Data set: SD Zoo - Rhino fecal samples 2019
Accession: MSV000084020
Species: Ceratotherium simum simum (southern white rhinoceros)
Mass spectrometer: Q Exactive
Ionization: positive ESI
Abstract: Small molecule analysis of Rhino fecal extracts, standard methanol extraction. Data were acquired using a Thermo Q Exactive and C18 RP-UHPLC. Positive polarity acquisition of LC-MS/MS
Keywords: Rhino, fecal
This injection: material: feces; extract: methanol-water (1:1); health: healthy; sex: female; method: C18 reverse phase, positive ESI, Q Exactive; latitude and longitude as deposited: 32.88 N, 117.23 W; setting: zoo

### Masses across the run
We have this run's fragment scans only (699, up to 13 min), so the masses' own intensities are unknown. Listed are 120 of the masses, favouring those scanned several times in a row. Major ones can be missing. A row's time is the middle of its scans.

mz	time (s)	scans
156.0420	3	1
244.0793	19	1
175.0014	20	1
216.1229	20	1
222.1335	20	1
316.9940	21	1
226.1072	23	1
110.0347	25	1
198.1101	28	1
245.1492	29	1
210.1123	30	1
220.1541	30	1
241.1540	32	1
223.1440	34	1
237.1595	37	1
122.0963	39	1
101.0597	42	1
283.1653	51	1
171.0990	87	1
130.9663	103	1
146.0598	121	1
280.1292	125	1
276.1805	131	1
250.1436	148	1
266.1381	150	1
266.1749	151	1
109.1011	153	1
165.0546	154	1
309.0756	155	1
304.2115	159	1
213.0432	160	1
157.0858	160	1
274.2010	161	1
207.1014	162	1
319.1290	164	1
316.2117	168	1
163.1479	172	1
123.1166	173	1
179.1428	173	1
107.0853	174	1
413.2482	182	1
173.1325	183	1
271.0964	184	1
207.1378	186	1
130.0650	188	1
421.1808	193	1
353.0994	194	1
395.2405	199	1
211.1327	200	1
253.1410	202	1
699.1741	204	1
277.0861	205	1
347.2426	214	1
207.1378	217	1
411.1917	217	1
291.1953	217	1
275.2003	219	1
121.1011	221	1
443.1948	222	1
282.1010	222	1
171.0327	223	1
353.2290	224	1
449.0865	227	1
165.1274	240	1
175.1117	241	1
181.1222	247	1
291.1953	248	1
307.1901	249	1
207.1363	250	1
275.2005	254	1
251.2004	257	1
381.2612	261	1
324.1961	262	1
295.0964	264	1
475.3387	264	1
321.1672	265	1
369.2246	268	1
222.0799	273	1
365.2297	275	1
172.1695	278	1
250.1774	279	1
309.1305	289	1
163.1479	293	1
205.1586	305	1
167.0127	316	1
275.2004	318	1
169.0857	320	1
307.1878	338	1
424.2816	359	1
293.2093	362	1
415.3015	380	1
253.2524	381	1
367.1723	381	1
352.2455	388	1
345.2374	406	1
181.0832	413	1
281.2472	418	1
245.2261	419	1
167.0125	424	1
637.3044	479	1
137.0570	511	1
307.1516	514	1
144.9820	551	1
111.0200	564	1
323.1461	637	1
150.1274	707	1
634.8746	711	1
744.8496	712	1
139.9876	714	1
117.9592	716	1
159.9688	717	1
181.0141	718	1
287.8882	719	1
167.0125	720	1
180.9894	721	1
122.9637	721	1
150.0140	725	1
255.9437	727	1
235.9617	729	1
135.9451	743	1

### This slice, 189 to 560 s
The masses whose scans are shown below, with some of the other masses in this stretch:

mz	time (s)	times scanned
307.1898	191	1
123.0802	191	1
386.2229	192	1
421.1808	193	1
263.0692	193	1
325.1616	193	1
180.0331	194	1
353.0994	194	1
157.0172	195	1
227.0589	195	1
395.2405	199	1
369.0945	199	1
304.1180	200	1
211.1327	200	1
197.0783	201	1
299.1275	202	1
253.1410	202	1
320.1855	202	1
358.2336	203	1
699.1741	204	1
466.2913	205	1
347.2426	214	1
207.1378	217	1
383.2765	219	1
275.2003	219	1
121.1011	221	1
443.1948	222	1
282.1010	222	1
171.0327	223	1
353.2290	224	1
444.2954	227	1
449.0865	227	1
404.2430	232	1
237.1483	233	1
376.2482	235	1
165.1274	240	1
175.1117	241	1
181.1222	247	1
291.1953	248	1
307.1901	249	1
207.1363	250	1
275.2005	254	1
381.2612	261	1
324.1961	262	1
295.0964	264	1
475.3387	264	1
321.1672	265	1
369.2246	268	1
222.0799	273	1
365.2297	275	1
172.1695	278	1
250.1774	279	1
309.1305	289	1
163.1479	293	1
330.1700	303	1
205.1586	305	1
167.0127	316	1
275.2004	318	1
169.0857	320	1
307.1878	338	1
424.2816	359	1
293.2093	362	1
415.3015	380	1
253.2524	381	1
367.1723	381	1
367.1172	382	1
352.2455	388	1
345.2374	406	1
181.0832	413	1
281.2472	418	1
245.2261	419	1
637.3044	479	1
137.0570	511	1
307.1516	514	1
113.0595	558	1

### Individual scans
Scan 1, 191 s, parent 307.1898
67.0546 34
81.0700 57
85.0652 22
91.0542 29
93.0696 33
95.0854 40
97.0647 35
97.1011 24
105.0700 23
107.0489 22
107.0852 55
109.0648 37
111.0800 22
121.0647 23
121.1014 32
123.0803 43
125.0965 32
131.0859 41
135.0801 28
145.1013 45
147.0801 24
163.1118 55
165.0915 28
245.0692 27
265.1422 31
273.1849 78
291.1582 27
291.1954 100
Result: The ion is C18H27O4+.
Peak formulas, by exact mass: 291.1582 C17H23O4+ (CH4 lost); 165.0915 C10H13O2+; 163.1118 C11H15O+; 147.0801 C10H11O+; 145.1013 C11H13+; 135.0801 C9H11O+; 131.0859 C10H11+; 125.0965 C8H13O+; 123.0803 C8H11O+; 121.1014 C9H13+; 121.0647 C8H9O+; 111.0800 C7H11O+; 109.0648 C7H9O+; 107.0852 C8H11+; 107.0489 C7H7O+; 105.0700 C8H9+; 97.1011 C7H13+; 97.0647 C6H9O+; 95.0854 C7H11+; 93.0696 C7H9+; 91.0542 C7H7+; 85.0652 C5H9O+; 81.0700 C6H9+; 67.0546 C5H7+

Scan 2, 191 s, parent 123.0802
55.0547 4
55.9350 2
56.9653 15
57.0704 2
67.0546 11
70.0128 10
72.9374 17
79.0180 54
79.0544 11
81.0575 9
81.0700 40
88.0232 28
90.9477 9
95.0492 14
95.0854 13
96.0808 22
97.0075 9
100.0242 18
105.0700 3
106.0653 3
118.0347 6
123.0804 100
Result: C8H11O+; most likely C8H10O as [M+H]+. No structure assigned.

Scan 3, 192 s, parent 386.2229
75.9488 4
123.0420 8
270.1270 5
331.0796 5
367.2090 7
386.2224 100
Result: Tentative composition C25H28N3O+. A better scan would help confirm this.

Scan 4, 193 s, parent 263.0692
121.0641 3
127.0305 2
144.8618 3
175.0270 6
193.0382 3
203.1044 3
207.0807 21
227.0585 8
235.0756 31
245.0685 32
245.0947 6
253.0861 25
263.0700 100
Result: Tentative composition C17H11O3+. A better scan would help confirm this.

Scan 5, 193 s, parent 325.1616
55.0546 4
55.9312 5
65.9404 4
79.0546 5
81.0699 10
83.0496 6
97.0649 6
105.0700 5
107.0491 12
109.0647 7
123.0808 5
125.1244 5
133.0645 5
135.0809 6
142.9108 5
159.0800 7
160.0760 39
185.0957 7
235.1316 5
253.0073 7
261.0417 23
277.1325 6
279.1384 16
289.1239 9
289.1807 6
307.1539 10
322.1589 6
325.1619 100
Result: Tentative composition C15H26NaO6+. A better scan would help confirm this.

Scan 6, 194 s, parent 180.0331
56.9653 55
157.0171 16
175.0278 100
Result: Likely calcium adduct ion: CaC7H10NO2+.

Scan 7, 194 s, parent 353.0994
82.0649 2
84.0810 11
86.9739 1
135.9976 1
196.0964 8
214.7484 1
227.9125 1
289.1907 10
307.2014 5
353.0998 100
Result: By mass alone: 84.0810 C5H10N+, 82.0649 C5H8N+. Commonly read as 84.0810 (lysine or pipecolate immonium), though other structures fit.

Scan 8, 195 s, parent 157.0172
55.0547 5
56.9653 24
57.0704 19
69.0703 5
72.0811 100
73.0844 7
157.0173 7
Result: Reads as inorganic or metal-containing ion. A better scan would help confirm this.

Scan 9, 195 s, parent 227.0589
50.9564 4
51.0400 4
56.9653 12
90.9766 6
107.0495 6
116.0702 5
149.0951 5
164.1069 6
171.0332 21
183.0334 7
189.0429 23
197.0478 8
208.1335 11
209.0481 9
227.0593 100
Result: Reads as metal adduct ion. A better scan would help confirm this.

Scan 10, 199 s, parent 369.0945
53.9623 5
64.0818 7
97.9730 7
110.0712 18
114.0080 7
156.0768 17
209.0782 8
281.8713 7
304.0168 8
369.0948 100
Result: Tentative composition C18H18NaO7+. A better scan would help confirm this.

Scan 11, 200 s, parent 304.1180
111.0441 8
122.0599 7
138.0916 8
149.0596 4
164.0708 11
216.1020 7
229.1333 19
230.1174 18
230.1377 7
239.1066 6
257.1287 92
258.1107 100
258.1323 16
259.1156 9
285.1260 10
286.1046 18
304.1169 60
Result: Precursor loses C2H2O3 to 230.1174. By mass alone: 138.0916 C8H12NO+, 122.0599 C7H8NO+, 111.0441 C6H7O2+.

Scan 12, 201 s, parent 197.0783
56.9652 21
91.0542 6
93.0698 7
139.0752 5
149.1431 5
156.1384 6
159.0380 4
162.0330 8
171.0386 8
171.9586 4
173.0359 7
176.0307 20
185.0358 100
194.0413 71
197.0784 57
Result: Not annotated.

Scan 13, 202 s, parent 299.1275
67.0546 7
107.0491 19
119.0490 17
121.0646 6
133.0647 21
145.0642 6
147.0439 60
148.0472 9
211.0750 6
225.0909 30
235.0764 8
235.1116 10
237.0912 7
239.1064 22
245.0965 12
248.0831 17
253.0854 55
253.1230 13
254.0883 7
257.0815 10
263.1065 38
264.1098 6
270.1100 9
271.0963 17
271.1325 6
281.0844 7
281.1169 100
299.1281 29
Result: [M+H]+ of C18H18O4, probably Enterolactone, O=C1OCC(Cc2cccc(O)c2)C1Cc1cccc(O)c1.
Peak formulas, by exact mass: 299.1281 C18H19O4+ (precursor); 281.1169 C18H17O3+ (H2O lost); 271.1325 C17H19O3+ (CO lost); 271.0963 C16H15O4+ (C2H4 lost); 263.1065 C18H15O2+ (2 H2O lost); 257.0815 C15H13O4+ (C3H6 lost); 253.1230 C17H17O2+ (CH2O2 lost); 253.0854 C16H13O3+ (C2H6O lost); 248.0831 C17H12O2+•; 245.0965 C18H13O+ (3 H2O lost); 239.1064 C16H15O2+ (C2H4O2 lost); 237.0912 C16H13O2+ (C2H6O2 lost); 235.1116 C17H15O+ (CH2O2 + H2O lost); 225.0909 C15H13O2+ (C3H6O2 lost); 211.0750 C14H11O2+ (C4H8O2 lost); 147.0439 C9H7O2+; 145.0642 C10H9O+; 133.0647 C9H9O+; 121.0646 C8H9O+; 119.0490 C8H7O+; 107.0491 C7H7O+ (*Cc1cccc(O)c1); 67.0546 C5H7+
Possible structures for C18H18O4 [M+H]+ (probability): Enterolactone, O=C1OCC(Cc2cccc(O)c2)C1Cc1cccc(O)c1: 0.73; not listed: 0.27

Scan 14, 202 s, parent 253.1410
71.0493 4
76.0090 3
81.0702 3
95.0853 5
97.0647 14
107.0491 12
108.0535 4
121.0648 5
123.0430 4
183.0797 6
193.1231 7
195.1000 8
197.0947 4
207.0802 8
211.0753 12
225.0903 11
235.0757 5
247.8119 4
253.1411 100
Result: Tentative composition C12H22NaO4+. This spectrum alone may not be enough to confirm it.
Peak formulas, by exact mass: 253.1411 C12H22NaO4+ (precursor); 195.1000 C9H16NaO3+ (C3H6O lost); 193.1231 C12H17O2+; 123.0430 C7H7O2+; 121.0648 C8H9O+; 107.0491 C7H7O+; 97.0647 C6H9O+; 95.0853 C7H11+; 81.0702 C6H9+; 71.0493 C4H7O+

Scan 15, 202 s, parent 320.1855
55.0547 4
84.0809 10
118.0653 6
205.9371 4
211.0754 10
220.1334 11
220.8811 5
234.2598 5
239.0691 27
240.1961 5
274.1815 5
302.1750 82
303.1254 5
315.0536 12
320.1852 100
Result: C18H26NO4+; most likely C18H25NO4 as [M+H]+. No structure assigned.
Peak formulas, by exact mass: 320.1852 C18H26NO4+ (precursor); 302.1750 C18H24NO3+ (H2O lost); 220.1334 C13H18NO2+; 118.0653 C8H8N+; 84.0809 C5H10N+; 55.0547 C4H7+

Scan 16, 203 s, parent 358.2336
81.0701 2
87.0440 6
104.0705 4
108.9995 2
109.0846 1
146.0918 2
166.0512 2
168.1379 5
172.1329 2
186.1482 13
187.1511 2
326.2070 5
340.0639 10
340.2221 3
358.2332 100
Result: Tentative composition C17H32N3O5+. A better scan would help confirm this.
Peak formulas, by exact mass: 358.2332 C17H32N3O5+ (precursor); 340.2221 C17H30N3O4+ (H2O lost); 326.2070 C16H28N3O4+ (CH4O lost); 186.1482 C10H20NO2+; 172.1329 C9H18NO2+; 168.1379 C10H18NO+; 146.0918 C5H12N3O2+; 104.0705 C4H10NO2+; 87.0440 C4H7O2+; 81.0701 C6H9+

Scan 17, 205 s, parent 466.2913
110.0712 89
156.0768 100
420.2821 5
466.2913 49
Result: Tentative composition C24H40N3O6+.
Peak formulas, by exact mass: 466.2913 C24H40N3O6+ (precursor); 156.0768 C6H10N3O2+; 110.0712 C5H8N3+

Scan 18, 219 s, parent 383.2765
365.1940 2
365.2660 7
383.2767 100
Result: C20H40NaO5+; most likely C20H40O5 as [M+Na]+. No structure assigned.
Peak formulas, by exact mass: 383.2767 C20H40NaO5+ (precursor); 365.2660 C20H38NaO4+ (H2O lost)

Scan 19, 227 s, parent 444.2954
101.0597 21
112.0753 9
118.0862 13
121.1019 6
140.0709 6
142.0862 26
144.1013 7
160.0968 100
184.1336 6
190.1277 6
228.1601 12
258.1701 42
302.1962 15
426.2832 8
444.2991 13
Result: Tentative composition C23H42NO7+.
Peak formulas, by exact mass: 444.2991 C23H42NO7+ (precursor); 302.1962 C15H28NO5+; 258.1701 C13H24NO4+; 228.1601 C12H22NO3+; 184.1336 C10H18NO2+; 160.0968 C7H14NO3+; 144.1013 C7H14NO2+; 142.0862 C7H12NO2+; 140.0709 C7H10NO2+; 121.1019 C9H13+; 118.0862 C5H12NO2+; 112.0753 C6H10NO+; 101.0597 C5H9O2+

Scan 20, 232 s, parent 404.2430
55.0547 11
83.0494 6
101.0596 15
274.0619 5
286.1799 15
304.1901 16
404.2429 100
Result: Level 4: C23H34NO5+.
Peak formulas, by exact mass: 404.2429 C23H34NO5+ (precursor); 304.1901 C18H26NO3+; 286.1799 C18H24NO2+; 101.0596 C5H9O2+; 83.0494 C5H7O+; 55.0547 C4H7+

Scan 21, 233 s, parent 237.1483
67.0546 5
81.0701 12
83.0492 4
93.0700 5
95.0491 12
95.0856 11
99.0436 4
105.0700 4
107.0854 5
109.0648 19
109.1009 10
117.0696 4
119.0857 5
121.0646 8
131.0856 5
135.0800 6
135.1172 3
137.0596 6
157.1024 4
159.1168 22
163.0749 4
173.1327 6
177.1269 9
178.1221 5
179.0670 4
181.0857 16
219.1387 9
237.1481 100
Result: The ion is C14H21O3+.
Peak formulas, by exact mass: 237.1481 C14H21O3+ (precursor); 219.1387 C14H19O2+ (H2O lost); 181.0857 C10H13O3+ (C4H8 lost); 177.1269 C12H17O+ (C2H4O2 lost); 173.1327 C13H17+ (CH2O2 + H2O lost); 163.0749 C10H11O2+ (C4H10O lost); 159.1168 C12H15+ (C2H6O3 lost); 137.0596 C8H9O2+; 135.1172 C10H15+; 135.0800 C9H11O+; 131.0856 C10H11+; 121.0646 C8H9O+; 119.0857 C9H11+; 117.0696 C9H9+; 109.1009 C8H13+; 109.0648 C7H9O+; 107.0854 C8H11+; 105.0700 C8H9+; 99.0436 C5H7O2+; 95.0856 C7H11+; 95.0491 C6H7O+; 93.0700 C7H9+; 83.0492 C5H7O+; 81.0701 C6H9+; 67.0546 C5H7+

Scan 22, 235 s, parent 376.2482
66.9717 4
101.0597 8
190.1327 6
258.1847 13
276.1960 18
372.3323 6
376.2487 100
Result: The ion is C22H34NO4+.
Peak formulas, by exact mass: 376.2487 C22H34NO4+ (precursor); 276.1960 C17H26NO2+; 258.1847 C17H24NO+; 101.0597 C5H9O2+

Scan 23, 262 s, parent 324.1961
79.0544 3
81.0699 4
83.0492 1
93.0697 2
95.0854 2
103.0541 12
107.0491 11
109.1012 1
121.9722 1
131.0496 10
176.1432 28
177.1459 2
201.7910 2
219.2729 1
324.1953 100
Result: The ion is C21H26NO2+.
Peak formulas, by exact mass: 324.1953 C21H26NO2+ (precursor); 176.1432 C12H18N+; 131.0496 C9H7O+; 109.1012 C8H13+; 107.0491 C7H7O+; 103.0541 C8H7+; 95.0854 C7H11+; 93.0697 C7H9+; 83.0492 C5H7O+; 81.0699 C6H9+; 79.0544 C6H7+

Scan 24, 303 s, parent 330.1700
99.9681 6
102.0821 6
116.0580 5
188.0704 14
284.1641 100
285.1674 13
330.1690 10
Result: C19H24NO4+; most likely C19H23NO4 as [M+H]+. No structure assigned.
Peak formulas, by exact mass: 330.1690 C19H24NO4+ (precursor); 284.1641 C18H22NO2+ (CH2O2 lost); 188.0704 C11H10NO2+
Possible structures for C19H23NO4 [M+H]+ (probability): O=C(O)C(CC1CCCCC1)N1CC(Oc2ccccc2)=CC1=O: 0.14; not listed: 0.86

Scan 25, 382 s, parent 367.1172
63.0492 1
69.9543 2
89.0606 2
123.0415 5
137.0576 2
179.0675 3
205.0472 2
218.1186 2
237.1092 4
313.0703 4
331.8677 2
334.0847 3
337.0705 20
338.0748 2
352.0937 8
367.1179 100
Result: C21H19O6+; most likely C21H18O6 as [M+H]+. No structure assigned.
Peak formulas, by exact mass: 367.1179 C21H19O6+ (precursor); 352.0937 C20H16O6+•; 337.0705 C19H13O6+ (C2H6 lost); 313.0703 C17H13O6+ (C4H6 lost)
Possible structures for C21H18O6 [M+H]+ (probability): COc1c(-c2ccc(O)cc2)oc2cc3c(c(O)c2c1=O)C=CC(C)(C)O3: 0.16; COc1c(-c2ccc(O)cc2)oc2c3c(cc(O)c2c1=O)OC(C)(C)C=C3 (in silico): 0.14; COc1c2c(c3oc(Oc4ccccc4)cc(=O)c3c1O)C=CC(C)(C)O2: 0.04; not listed: 0.66

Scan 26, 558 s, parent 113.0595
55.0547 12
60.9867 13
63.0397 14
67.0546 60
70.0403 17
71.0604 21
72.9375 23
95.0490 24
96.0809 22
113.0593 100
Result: C6H9O2+; most likely C6H8O2 as [M+H]+. No structure assigned.
Peak formulas, by exact mass: 113.0593 C6H9O2+ (precursor); 95.0490 C6H7O+ (H2O lost); 67.0546 C5H7+ (CH2O2 lost); 55.0547 C4H7+ (C2H2O2 lost)

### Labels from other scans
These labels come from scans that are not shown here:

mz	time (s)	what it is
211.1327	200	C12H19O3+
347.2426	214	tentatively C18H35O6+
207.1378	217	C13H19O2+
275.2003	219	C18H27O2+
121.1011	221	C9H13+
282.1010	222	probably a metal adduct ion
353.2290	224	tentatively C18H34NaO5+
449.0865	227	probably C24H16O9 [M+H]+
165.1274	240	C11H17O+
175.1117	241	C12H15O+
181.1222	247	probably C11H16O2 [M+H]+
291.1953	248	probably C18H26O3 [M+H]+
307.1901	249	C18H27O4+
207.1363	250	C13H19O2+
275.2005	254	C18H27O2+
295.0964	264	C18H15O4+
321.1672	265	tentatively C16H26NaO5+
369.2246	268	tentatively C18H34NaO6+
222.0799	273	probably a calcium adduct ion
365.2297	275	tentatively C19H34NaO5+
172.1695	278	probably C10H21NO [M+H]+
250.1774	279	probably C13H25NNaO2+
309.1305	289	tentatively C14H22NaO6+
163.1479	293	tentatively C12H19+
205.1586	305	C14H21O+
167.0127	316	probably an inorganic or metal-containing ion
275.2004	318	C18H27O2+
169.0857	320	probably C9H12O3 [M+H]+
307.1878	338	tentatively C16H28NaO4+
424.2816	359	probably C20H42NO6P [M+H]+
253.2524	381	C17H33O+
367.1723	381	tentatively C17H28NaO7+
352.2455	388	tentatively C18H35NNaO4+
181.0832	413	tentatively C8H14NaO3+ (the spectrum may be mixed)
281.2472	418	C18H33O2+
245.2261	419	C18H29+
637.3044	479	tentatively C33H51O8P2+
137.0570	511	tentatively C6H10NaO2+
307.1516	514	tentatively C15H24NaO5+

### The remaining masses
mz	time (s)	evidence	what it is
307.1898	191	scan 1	C18H27O4+
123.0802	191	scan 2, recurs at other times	probably C8H10O [M+H]+ (perhaps background, or a peak's tail)
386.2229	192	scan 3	tentatively C25H28N3O+
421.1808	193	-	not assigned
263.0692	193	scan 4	tentatively C17H11O3+
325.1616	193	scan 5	tentatively C15H26NaO6+
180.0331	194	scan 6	probably a calcium adduct ion
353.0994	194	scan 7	not assigned
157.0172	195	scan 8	probably an inorganic or metal-containing ion
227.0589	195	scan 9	probably a metal adduct ion
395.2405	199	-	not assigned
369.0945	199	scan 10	tentatively C18H18NaO7+
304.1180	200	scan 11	not assigned
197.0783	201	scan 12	not assigned
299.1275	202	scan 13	likely Enterolactone, C18H18O4 [M+H]+
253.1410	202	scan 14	tentatively C12H22NaO4+
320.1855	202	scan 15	probably C18H25NO4 [M+H]+
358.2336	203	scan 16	tentatively C17H32N3O5+
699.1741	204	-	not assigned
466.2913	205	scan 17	tentatively C24H40N3O6+
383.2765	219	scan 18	probably C20H40O5 [M+Na]+
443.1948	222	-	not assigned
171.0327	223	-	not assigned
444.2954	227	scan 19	tentatively C23H42NO7+
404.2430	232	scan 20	C23H34NO5+
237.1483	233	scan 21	C14H21O3+
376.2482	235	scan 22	C22H34NO4+
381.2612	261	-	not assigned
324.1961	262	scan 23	C21H26NO2+
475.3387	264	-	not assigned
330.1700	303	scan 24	probably C19H23NO4 [M+H]+
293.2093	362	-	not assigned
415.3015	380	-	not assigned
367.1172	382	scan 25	probably C21H18O6 [M+H]+
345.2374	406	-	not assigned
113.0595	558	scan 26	probably C6H8O2 [M+H]+